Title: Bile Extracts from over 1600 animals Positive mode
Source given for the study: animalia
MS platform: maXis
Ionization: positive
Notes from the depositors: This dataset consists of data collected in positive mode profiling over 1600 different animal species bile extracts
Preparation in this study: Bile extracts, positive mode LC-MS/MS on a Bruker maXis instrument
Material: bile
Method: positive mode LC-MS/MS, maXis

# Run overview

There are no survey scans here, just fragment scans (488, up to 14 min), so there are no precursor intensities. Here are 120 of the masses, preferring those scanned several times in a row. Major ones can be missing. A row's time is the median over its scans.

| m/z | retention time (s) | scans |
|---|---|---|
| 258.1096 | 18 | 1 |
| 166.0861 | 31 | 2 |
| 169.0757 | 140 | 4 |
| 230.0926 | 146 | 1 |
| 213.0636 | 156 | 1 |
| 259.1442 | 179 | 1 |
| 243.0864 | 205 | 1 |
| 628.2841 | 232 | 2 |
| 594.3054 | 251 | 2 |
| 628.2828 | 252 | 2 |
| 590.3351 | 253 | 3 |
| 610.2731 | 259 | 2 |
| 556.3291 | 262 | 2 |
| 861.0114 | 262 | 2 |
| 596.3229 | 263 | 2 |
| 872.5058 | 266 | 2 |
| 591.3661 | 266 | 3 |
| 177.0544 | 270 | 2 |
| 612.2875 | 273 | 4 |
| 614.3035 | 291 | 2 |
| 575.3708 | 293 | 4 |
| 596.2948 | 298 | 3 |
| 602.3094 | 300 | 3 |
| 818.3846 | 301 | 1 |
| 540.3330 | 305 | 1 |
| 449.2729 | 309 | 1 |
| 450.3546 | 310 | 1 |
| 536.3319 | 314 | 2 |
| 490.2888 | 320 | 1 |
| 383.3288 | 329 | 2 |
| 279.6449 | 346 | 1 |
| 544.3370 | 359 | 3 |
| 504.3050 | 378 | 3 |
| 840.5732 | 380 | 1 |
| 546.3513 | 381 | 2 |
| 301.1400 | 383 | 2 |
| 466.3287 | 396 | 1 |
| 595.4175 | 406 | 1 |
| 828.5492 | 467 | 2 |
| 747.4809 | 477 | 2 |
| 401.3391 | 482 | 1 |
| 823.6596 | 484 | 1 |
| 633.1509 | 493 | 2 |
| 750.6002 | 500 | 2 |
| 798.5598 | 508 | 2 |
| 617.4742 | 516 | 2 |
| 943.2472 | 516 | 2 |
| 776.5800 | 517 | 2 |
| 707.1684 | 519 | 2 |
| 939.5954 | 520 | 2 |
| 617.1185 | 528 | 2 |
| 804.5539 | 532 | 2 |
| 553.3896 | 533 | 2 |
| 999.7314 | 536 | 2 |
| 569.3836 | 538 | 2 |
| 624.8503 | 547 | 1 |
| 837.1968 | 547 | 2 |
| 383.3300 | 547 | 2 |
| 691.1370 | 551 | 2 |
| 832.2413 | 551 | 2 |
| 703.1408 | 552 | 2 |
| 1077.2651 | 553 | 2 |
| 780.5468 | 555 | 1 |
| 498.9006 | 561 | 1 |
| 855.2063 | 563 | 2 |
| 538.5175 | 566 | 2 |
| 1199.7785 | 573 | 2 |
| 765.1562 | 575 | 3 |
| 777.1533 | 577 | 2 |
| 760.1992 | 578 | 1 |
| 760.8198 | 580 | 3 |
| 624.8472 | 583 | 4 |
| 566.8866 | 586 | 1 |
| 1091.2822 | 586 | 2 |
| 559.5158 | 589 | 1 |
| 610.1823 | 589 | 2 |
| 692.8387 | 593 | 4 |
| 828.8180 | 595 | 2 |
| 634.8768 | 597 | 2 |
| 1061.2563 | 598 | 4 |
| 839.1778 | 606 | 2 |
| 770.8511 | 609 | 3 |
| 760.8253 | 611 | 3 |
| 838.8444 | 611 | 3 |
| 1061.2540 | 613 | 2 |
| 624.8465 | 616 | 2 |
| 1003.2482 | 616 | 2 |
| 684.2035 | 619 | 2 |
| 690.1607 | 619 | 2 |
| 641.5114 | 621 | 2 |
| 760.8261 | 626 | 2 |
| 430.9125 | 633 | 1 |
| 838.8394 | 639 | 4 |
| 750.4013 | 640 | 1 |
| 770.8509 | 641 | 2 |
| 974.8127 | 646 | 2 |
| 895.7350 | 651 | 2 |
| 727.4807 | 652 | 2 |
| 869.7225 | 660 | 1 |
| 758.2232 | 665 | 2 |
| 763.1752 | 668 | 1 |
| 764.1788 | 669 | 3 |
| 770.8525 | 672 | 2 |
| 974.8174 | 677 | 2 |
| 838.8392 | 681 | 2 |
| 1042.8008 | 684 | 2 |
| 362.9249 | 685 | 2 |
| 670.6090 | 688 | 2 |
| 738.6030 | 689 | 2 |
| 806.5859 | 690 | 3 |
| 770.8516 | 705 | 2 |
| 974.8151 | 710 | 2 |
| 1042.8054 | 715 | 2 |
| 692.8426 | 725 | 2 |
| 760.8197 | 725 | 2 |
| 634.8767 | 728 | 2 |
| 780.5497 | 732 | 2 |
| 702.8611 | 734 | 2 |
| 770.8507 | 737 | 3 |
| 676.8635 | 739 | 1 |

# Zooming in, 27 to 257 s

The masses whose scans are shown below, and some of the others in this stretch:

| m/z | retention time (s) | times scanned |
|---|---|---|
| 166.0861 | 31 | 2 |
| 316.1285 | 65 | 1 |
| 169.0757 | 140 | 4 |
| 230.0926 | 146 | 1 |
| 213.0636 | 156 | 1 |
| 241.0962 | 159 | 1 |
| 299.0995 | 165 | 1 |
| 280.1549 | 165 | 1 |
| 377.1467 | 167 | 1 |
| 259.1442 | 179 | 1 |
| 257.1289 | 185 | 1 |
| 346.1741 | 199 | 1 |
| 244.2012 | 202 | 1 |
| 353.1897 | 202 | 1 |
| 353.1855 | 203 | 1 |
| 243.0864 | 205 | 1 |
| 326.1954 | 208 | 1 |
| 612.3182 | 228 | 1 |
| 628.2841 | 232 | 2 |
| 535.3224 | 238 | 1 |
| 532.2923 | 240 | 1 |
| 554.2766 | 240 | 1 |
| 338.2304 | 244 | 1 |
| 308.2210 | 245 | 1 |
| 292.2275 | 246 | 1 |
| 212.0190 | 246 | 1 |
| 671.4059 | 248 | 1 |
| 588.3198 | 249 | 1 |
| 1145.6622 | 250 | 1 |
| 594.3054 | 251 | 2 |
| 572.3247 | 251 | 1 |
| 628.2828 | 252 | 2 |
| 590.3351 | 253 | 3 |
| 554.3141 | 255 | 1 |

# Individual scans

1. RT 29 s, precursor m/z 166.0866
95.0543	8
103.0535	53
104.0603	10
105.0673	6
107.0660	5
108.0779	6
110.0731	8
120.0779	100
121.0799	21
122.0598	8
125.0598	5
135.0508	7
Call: Ion formula C9H12NO2+; adduct and structure open.

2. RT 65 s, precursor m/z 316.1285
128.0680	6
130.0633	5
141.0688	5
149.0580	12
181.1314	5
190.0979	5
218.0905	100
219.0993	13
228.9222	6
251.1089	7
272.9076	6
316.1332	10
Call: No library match. Candidate ion formulas, none certain: C16H18N3O4+, score 0.69. The first would be C16H17N3O4 as [M+H]+. Under C16H18N3O4+: assigned product ions: 218.0905 C11H12N3O2+, 190.0979 C10H12N3O+, 141.0688 C11H9+, 130.0633 C9H8N+.

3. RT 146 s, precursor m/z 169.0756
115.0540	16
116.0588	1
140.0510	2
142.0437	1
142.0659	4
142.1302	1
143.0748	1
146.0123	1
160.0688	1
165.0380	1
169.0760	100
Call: Ion C11H9N2+, likely [M+H]+ of C11H8N2; structure open. A better scan would help confirm this. Estimated probability 0.92.
Structure candidates for C11H8N2 [M+H]+, most likely first: Norharman, c1ccc2c(c1)[nH]c1cnccc12 (16%); 5-Carboline, c1ccc2c(c1)[nH]c1ccncc12 (6%); Carboline, c1ccc2c(c1)[nH]c1ncccc12 (3%); not listed (75%)
Assigned peaks: 115.0540: C9H7+ loss of C2H2N2; 142.0659: C10H8N+ loss of HCN; 169.0760: C11H9N2+ (precursor)

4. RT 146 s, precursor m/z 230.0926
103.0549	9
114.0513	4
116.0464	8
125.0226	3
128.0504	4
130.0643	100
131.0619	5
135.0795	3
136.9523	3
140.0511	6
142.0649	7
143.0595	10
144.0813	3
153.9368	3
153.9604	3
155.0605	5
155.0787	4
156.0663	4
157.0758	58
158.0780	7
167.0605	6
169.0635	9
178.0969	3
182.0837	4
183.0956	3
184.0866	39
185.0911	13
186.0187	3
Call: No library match. Candidate ion formulas, none certain: C12H12N3O2+, score 0.78; C11H17ClNO2+, score 0.09. The first would be C12H11N3O2 as [M+H]+. Under C12H12N3O2+: fragment formulas: 184.0866 C11H10N3+, 167.0605 C11H7N2+, 157.0758 C10H9N2+, 155.0605 C10H7N2+, 143.0595 C9H7N2+, 142.0649 C10H8N+, 130.0643 C9H8N+, 128.0504 C9H6N+, 116.0464 C3H6N3O2+, 103.0549 C8H7+. Mass differences fit CH2O2 to 184.0866.

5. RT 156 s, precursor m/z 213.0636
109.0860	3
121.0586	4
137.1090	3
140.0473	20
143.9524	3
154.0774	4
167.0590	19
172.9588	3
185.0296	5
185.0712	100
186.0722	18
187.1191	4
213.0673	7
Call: Ion C12H9N2O2+, likely [M+H]+ of C12H8N2O2; structure open. A better scan would help confirm this. Estimated probability 0.80.
Structure candidates for C12H8N2O2 [M+H]+, most likely first: 9H-beta-carboline-3-carboxylic acid, O=C(O)c1cc2c3ccccc3nc-2c[nH]1 (11%); 9H-pyrido[3,4-b]indole-3-carboxylic acid, O=C(O)c1cc2c(cn1)[nH]c1ccccc12 (4%); not listed (85%)
Assigned peaks: 140.0473: C10H6N+ loss of C2H3NO2; 167.0590: C11H7N2+ loss of CH2O2; 185.0712: C11H9N2O+ loss of CO; 213.0673: C12H9N2O2+ (precursor)

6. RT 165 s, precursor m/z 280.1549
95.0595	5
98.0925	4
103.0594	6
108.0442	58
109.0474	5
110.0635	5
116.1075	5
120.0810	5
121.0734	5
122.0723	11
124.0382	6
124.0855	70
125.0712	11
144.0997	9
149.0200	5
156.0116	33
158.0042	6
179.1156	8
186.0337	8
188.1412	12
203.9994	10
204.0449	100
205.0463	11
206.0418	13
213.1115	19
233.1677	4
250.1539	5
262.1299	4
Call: Tentative composition C15H22NO4+. A better scan would help confirm this. Much of the strong signal is not assigned to this ion.

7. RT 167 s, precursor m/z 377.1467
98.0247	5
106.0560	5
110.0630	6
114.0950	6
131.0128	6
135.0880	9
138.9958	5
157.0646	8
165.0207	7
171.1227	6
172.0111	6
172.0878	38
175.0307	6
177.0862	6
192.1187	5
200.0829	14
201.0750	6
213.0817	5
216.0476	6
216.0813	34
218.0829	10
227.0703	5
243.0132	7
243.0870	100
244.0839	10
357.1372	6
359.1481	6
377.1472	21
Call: [M+H]+ of C17H20N4O6; best candidate, uncertain: Riboflavin, Cc1cc2nc3c(=O)[nH]c(=O)nc-3n(CC(O)C(O)C(O)CO)c2cc1C. Estimated probability 0.58. Class: Pteridines and derivatives.
Structure candidates for C17H20N4O6 [M+H]+, most likely first: Riboflavin, Cc1cc2nc3c(=O)[nH]c(=O)nc-3n(CC(O)C(O)C(O)CO)c2cc1C (58%); Cc1ccc2c(nc3c(=O)[nH]c(=O)nc-3n2CC(O)C(O)C(O)CO)c1C (8%); not listed (34%)
Assigned peaks: 98.0247: C4H4NO2+; 157.0646: C11H9O+; 171.1227: C7H15N4O+; 177.0862: C6H13N2O4+; 213.0817: C4H13N4O6+; 216.0813: C16H10N+; 227.0703: C14H11O3+; 377.1472: C17H21N4O6+ (precursor)

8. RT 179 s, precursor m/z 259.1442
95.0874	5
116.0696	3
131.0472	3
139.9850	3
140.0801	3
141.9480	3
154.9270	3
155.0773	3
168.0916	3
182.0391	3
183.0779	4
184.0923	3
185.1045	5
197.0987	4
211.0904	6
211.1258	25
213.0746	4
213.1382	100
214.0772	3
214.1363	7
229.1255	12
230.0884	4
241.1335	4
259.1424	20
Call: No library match. Candidate ion formulas, none certain: C15H19N2O2+, score 0.78. The first would be C15H18N2O2 as [M+H]+. Under C15H19N2O2+: assigned product ions: 241.1335 C15H17N2O+, 213.1382 C14H17N2+. Mass differences fit CH2O2 to 213.1382.

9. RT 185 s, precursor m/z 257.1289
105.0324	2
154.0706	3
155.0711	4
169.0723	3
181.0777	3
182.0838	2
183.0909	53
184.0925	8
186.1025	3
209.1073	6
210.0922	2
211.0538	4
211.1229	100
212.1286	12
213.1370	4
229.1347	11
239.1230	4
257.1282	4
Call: Ion formula C15H17N2O2+; adduct and structure open. Estimated probability 1.00.
Assigned peaks: 183.0909: C12H11N2+ loss of C3H6O2; 209.1073: C14H13N2+ loss of CH4O2; 211.1229: C14H15N2+ loss of CH2O2; 229.1347: C14H17N2O+ loss of CO; 257.1282: C15H17N2O2+ (precursor)

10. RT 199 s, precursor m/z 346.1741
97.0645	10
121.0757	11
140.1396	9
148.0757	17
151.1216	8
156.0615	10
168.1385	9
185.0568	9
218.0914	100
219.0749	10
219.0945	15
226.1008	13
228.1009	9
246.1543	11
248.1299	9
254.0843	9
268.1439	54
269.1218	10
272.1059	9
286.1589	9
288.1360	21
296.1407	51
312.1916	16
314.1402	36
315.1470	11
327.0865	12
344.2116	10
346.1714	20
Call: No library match. Candidate ion formulas, none certain: C18H24N3O4+, score 0.24.

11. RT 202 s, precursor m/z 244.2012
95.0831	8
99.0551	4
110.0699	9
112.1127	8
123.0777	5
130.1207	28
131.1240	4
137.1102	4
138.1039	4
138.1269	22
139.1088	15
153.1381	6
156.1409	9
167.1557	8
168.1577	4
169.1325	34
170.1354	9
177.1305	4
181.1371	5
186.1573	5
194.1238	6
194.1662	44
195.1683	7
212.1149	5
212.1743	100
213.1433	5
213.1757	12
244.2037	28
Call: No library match. Candidate ion formulas, none certain: C12H26N3O2+, score 0.26. Mass differences fit CH4O to 212.1743. Fragments with one fitting formula: 112.1127 C7H14N+.

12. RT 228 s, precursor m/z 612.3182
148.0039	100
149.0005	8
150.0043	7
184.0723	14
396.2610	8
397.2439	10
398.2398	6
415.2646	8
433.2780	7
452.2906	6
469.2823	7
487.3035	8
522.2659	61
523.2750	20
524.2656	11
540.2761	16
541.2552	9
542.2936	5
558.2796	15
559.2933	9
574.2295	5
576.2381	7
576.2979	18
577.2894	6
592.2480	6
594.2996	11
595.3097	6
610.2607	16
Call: Tentative composition C29H51NNaO9S+. A better scan would help confirm this. Estimated probability 0.67.
Assigned peaks: 150.0043: C3H4NO6+; 398.2398: C17H36NO9+; 523.2750: C28H43O7S+; 594.2996: C29H49NNaO8S+ loss of H2O

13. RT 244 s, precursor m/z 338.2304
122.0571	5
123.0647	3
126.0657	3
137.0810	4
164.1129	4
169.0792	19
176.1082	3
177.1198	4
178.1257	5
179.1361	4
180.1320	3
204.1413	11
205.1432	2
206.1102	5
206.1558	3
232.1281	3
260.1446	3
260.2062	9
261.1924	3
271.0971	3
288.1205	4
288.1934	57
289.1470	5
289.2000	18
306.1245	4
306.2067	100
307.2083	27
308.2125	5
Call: Ion C19H32NO4+, likely [M+H]+ of C19H31NO4; structure open. Estimated probability 0.93.
Structure candidates for C19H31NO4 [M+H]+, most likely first: CCCCCC(O)C=Cc1ocnc1CCCCCCC(=O)OC (23%); not listed (77%)
Assigned peaks: 137.0810: C5H13O4+; 288.1934: C18H26NO2+; 306.2067: C18H28NO3+ loss of CH4O

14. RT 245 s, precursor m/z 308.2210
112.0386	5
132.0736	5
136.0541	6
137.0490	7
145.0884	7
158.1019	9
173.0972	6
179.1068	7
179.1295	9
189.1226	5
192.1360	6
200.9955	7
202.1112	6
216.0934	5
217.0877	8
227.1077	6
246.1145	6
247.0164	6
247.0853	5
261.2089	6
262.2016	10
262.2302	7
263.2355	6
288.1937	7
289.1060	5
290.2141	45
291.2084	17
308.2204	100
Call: Ion formula C18H30NO3+; adduct and structure open. A better scan would help confirm this.

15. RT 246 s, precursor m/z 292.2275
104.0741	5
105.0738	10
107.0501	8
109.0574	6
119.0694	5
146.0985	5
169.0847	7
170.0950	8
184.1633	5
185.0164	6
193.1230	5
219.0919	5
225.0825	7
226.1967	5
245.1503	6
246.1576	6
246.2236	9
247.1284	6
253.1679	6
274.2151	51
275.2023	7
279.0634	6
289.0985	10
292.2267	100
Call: Tentative composition C18H30NO2+.

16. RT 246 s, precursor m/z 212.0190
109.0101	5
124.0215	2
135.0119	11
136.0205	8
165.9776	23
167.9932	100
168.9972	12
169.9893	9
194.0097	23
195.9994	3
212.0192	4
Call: [M+H]+ of C9H9NOS2, probably 2-(1,3-benzothiazol-2-ylsulfanyl)ethanol, OCCSc1nc2ccccc2s1. Estimated probability 0.73. Class: Benzothiazoles.
Structure candidates for C9H9NOS2 [M+H]+, most likely first: 2-(1,3-benzothiazol-2-ylsulfanyl)ethanol, OCCSc1nc2ccccc2s1 (73%); 1-(1,3-benzothiazol-2-ylsulfanyl)ethanol, CC(O)Sc1nc2ccccc2s1 (3%); 2-(2,1-benzothiazol-3-ylsulfanyl)ethanol, OCCSc1snc2ccccc12 (3%); not listed (21%)
Assigned peaks: 109.0101: C6H5S+; 136.0205: C7H6NS+ from *c1nc2ccccc2s1; 165.9776: C7H4NS2+ loss of C2H6O; 167.9932: C7H6NS2+ loss of C2H4O; 194.0097: C9H8NS2+ loss of H2O; 212.0192: C9H10NOS2+ (precursor)

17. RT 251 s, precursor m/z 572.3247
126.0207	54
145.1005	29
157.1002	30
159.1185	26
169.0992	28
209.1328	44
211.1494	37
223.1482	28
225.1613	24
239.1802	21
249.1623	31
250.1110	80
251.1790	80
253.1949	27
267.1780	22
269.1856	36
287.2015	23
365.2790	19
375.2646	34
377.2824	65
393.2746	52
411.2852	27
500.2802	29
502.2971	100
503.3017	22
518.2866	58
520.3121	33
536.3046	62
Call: Tentative composition C29H50NO8S+. Estimated probability 0.67.
Assigned peaks: 126.0207: C2H8NO3S+; 145.1005: C11H13+; 157.1002: C12H13+; 159.1185: C9H19S+; 169.0992: C13H13+; 209.1328: C16H17+; 223.1482: C17H19+; 225.1613: C17H21+; 249.1623: C19H21+; 250.1110: C10H20NO4S+; 251.1790: C19H23+; 365.2790: C26H37O+; 375.2646: C27H35O+; 393.2746: C27H37O2+; 411.2852: C27H39O3+; 500.2802: C29H42NO4S+; 518.2866: C29H44NO5S+ loss of 3 H2O; 536.3046: C29H46NO6S+ loss of 2 H2O

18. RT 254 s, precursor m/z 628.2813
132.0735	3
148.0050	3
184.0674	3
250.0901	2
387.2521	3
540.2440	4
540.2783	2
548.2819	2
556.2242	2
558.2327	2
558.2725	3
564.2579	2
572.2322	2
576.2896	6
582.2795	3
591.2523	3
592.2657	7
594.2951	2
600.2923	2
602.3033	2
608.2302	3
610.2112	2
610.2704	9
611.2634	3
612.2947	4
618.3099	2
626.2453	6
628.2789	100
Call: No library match. Candidate ion formulas, none certain: C35H41F3NO6+, score 0.50. Mass differences fit H2O to 610.2704, H2S to 594.2951, CH2O2 to 582.2795.

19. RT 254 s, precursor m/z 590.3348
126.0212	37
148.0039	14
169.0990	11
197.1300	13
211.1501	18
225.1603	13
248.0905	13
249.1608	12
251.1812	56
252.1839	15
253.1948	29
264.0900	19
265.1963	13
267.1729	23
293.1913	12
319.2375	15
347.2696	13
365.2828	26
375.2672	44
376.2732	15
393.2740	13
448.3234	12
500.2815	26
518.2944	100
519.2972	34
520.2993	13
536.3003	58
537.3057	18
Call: Ion C29H52NO9S+, likely [M+H]+ of C29H51NO9S; structure open. Estimated probability 0.83. Class: Steroids and steroid derivatives. A better scan would help confirm this.
Assigned peaks: 126.0212: C2H8NO3S+; 169.0990: C13H13+; 197.1300: C15H17+; 211.1501: C13H23S+; 248.0905: C13H14NO4+; 249.1608: C19H21+; 253.1948: C19H25+; 264.0900: C10H18NO5S+; 267.1729: C19H23O+; 347.2696: C26H35+; 393.2740: C27H37O2+; 518.2944: C29H44NO5S+; 536.3003: C29H46NO6S+ loss of 3 H2O

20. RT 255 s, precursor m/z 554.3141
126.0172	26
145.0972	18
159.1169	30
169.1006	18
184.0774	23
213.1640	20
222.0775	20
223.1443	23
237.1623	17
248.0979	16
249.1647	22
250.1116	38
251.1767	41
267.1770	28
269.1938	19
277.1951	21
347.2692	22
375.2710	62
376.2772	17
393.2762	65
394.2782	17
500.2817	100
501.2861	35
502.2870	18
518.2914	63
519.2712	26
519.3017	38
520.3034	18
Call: Tentative composition C29H48NO7S+. Estimated probability 0.87.
Assigned peaks: 126.0172: C5H4NO3+; 159.1169: C12H15+; 169.1006: C13H13+; 184.0774: C9H14NOS+; 213.1640: C16H21+; 237.1623: C18H21+; 250.1116: C10H20NO4S+; 251.1767: C19H23+; 269.1938: C16H29OS+; 347.2692: C26H35+; 393.2762: C27H37O2+; 500.2817: C29H42NO4S+ loss of 3 H2O; 518.2914: C29H44NO5S+ loss of 2 H2O; 519.2712: C29H43O6S+ loss of H2O + NH3

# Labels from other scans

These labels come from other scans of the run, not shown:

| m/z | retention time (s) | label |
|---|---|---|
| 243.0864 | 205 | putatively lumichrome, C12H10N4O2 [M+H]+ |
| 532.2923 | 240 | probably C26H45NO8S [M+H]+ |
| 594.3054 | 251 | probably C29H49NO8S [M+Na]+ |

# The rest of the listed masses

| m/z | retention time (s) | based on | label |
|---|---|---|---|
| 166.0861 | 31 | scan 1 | probably C9H12NO2+ |
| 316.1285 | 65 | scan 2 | not assigned |
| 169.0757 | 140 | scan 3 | probably C11H8N2 [M+H]+ |
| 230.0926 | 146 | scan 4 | not assigned |
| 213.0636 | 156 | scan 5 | probably C12H8N2O2 [M+H]+ |
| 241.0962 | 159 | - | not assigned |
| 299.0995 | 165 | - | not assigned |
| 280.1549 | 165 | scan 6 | tentatively C15H22NO4+ (the spectrum may be mixed) |
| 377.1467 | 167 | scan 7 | tentatively Riboflavin, C17H20N4O6 [M+H]+ |
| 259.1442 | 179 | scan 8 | not assigned |
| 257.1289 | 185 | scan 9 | C15H17N2O2+ |
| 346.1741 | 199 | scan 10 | not assigned |
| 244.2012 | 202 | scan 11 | not assigned |
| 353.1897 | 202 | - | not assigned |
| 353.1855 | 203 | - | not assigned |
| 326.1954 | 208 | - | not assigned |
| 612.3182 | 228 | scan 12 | tentatively C29H51NNaO9S+ |
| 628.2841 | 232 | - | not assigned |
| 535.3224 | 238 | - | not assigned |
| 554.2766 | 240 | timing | probably [M+Na]+ of the molecule that gives 532.2923 (C26H45NO8S) |
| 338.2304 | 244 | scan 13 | probably C19H31NO4 [M+H]+ |
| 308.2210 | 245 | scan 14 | probably C18H30NO3+ |
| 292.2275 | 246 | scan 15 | tentatively C18H30NO2+ |
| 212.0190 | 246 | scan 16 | likely 2-(1,3-benzothiazol-2-ylsulfanyl)ethanol, C9H9NOS2 [M+H]+, usually a lab contaminant |
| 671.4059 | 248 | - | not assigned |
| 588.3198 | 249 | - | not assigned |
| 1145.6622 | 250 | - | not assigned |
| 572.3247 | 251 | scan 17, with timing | probably [M+H]+ of the molecule that gives 594.3054 (C29H49NO8S) |
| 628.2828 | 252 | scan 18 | not assigned |
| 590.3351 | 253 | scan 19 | probably C29H51NO9S [M+H]+ |
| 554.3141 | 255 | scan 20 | tentatively C29H48NO7S+ |

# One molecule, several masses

- At 240 s, 2 masses probably come from one molecule, C26H45NO8S: 532.2923 [M+H]+ and 554.2766 [M+Na]+.
- At 251 s, 2 masses probably come from one molecule, C29H49NO8S: 594.3054 [M+Na]+ and 572.3247 [M+H]+.